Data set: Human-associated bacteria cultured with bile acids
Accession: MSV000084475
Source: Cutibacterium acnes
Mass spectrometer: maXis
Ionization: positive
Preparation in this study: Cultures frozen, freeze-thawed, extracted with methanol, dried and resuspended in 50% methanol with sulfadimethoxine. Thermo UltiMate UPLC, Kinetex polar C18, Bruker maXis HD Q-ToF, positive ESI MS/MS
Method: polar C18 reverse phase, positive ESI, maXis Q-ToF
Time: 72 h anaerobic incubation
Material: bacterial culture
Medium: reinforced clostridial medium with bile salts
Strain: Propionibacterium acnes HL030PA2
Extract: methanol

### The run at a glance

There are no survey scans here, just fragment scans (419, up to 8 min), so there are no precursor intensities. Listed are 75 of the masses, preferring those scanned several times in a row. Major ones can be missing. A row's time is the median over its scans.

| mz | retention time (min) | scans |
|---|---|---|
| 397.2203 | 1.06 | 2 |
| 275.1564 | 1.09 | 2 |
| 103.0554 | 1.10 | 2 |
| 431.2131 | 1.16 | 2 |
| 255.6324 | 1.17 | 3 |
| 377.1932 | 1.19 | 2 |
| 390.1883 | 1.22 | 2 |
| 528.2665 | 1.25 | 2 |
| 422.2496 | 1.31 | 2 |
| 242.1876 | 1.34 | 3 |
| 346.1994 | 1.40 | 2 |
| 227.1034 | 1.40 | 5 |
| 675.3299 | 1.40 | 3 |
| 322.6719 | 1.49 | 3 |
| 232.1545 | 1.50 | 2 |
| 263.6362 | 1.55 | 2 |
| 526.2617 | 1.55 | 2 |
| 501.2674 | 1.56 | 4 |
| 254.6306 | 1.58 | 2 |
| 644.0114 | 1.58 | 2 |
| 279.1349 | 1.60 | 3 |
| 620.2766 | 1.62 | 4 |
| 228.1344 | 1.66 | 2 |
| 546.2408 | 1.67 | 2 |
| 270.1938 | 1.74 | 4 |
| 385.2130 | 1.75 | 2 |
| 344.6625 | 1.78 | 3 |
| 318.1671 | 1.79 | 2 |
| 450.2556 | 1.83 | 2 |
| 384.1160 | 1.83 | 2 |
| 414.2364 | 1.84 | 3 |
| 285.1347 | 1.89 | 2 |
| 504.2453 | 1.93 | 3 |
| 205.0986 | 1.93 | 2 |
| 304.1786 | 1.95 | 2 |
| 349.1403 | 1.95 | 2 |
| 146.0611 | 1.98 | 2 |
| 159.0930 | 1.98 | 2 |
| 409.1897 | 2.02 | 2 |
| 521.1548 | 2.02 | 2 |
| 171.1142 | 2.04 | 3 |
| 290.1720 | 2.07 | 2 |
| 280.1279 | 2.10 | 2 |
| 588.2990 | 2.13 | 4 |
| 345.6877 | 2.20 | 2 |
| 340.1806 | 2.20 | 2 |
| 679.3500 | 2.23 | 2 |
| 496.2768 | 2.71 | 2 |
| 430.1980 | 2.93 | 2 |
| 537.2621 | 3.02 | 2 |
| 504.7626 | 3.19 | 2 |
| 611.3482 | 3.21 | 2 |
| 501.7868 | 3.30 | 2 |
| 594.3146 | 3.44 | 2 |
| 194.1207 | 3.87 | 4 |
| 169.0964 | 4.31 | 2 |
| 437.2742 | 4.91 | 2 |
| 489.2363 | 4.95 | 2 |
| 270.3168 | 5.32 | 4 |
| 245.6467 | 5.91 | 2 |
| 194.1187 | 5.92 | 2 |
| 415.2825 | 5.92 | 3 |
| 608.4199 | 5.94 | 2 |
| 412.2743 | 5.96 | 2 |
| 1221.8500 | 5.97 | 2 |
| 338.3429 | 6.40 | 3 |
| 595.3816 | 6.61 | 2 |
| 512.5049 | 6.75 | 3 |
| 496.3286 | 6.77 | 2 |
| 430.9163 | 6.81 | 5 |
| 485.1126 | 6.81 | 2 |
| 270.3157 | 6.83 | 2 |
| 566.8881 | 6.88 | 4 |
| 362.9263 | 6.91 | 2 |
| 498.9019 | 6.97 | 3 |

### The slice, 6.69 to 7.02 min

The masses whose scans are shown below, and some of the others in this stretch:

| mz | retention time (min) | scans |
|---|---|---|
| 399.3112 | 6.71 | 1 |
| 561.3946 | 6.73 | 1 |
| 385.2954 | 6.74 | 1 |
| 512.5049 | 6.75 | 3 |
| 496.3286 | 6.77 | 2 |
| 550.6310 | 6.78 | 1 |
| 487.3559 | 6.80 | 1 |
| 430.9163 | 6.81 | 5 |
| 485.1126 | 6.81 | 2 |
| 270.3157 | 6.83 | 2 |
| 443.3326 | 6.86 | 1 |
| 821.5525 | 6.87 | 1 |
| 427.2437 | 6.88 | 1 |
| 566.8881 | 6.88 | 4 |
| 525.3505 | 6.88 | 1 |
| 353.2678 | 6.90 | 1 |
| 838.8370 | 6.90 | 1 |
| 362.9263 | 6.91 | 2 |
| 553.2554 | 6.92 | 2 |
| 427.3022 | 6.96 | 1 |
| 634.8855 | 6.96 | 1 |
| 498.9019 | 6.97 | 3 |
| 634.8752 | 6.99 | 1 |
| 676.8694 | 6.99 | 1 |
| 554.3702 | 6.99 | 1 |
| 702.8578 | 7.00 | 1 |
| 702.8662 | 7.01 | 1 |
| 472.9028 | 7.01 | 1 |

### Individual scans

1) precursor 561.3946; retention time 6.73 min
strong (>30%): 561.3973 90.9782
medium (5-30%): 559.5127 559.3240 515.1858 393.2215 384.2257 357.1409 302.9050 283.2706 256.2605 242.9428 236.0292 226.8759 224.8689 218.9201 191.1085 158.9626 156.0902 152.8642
Tentative composition C28H58NaO9+. A better scan would help confirm this.

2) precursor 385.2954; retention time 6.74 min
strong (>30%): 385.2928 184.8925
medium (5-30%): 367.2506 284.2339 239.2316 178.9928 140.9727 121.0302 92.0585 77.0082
Likely siloxane background ion. A better scan would help confirm this.

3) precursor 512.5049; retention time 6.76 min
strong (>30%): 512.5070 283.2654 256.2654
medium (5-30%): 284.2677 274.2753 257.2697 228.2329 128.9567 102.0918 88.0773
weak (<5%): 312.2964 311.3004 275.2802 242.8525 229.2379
Ion formula C32H66NO3+; adduct and structure open. A better scan would help confirm this.

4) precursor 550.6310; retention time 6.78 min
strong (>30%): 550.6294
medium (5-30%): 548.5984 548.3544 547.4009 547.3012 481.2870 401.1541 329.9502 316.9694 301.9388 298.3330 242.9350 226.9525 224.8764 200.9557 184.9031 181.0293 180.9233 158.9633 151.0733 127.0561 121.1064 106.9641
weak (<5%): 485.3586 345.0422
Tentative composition C38H80N+. A better scan would help confirm this.

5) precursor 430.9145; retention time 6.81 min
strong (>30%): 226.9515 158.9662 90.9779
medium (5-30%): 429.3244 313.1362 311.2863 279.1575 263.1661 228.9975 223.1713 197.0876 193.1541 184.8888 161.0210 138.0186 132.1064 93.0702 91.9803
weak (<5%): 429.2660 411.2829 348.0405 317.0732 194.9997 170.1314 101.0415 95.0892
Likely salt cluster ion.

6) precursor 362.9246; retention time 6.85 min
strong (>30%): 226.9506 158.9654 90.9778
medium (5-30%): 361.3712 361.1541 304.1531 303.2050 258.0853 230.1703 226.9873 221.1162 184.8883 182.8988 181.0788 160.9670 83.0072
Likely salt cluster ion.

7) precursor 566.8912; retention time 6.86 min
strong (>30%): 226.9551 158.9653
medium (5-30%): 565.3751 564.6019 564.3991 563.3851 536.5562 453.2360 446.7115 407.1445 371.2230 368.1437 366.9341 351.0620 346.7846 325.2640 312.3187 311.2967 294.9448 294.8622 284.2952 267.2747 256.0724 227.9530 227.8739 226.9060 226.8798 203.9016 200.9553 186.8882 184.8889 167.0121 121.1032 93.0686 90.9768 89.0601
Likely salt cluster ion. A better scan would help confirm this.

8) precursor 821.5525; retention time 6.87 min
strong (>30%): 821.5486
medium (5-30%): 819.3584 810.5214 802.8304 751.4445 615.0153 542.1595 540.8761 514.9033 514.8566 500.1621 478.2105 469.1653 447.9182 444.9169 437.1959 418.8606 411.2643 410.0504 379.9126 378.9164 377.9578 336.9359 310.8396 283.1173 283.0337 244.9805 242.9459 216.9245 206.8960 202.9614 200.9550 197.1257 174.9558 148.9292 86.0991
Tentative composition C48H78NaO9+. Another ion of the same compound would help confirm this.

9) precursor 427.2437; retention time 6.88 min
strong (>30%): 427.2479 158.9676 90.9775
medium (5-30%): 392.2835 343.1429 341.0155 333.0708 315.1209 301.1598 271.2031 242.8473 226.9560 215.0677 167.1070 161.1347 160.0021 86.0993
Tentative composition C24H36NaO5+. A better scan would help confirm this.

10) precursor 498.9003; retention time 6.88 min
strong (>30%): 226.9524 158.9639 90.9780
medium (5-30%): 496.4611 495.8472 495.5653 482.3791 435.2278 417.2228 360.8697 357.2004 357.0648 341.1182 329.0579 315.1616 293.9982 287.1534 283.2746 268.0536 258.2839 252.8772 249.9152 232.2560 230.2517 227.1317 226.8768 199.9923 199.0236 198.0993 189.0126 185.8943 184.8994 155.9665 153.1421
Likely salt cluster ion. A better scan would help confirm this.

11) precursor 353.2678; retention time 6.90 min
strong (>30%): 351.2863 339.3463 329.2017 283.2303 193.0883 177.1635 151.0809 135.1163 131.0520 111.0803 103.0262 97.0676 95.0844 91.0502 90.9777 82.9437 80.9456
Tentative composition C21H37O4+. This spectrum alone may not be enough to confirm it. Some main peaks are unassigned, so the spectrum may be mixed.

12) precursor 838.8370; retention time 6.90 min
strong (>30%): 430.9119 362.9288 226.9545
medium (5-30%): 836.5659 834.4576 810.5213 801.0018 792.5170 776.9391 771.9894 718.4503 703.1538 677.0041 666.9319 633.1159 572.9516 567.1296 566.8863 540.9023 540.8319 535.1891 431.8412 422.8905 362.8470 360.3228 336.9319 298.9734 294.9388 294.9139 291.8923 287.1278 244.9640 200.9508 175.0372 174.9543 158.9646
Likely salt cluster ion. A better scan would help confirm this.

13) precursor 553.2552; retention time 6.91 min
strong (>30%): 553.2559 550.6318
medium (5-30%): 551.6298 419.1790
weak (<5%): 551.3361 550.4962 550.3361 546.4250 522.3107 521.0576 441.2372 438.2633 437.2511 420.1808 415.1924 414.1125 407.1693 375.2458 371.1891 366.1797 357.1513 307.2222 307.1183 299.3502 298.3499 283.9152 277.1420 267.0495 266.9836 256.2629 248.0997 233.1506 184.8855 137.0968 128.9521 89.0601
Small ions: 137.0968 C9H13O+, 89.0601 C4H9O2+.

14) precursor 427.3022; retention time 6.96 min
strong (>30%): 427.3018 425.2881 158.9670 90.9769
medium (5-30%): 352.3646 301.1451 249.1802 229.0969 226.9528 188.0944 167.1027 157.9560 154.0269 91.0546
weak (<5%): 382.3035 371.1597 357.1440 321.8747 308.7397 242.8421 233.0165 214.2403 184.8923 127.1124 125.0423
Small ions: 127.1124 C8H15O+, 91.0546 C7H7+.

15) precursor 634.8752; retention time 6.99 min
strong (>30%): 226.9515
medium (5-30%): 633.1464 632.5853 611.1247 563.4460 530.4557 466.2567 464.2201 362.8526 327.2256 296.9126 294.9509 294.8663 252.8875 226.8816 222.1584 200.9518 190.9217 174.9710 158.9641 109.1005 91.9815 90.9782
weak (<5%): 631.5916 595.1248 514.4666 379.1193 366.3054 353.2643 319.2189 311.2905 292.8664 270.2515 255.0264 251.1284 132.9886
Likely salt cluster ion. A better scan would help confirm this.

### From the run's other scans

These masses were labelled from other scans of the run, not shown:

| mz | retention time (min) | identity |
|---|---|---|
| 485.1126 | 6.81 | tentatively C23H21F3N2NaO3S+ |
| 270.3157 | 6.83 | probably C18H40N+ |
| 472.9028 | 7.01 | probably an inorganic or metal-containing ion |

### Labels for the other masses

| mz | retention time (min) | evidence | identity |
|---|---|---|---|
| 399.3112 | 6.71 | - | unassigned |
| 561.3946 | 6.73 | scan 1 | tentatively C28H58NaO9+ |
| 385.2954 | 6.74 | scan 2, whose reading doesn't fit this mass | unassigned |
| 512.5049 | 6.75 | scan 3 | probably C32H66NO3+ |
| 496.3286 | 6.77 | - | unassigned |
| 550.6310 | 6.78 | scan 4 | tentatively C38H80N+ |
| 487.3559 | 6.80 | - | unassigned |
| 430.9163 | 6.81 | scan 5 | probably a salt cluster ion |
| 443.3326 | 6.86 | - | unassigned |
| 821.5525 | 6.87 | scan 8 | tentatively C48H78NaO9+ |
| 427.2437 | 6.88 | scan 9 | tentatively C24H36NaO5+ |
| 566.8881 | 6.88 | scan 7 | probably a salt cluster ion |
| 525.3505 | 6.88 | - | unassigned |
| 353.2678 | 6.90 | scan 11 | tentatively C21H37O4+ (the spectrum may be mixed) |
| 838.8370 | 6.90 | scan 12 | probably a salt cluster ion |
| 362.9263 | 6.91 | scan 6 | probably a salt cluster ion |
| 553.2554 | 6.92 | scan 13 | unassigned |
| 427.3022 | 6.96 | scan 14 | unassigned |
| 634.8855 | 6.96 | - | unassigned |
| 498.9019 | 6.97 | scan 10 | probably a salt cluster ion |
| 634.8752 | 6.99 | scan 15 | probably a salt cluster ion |
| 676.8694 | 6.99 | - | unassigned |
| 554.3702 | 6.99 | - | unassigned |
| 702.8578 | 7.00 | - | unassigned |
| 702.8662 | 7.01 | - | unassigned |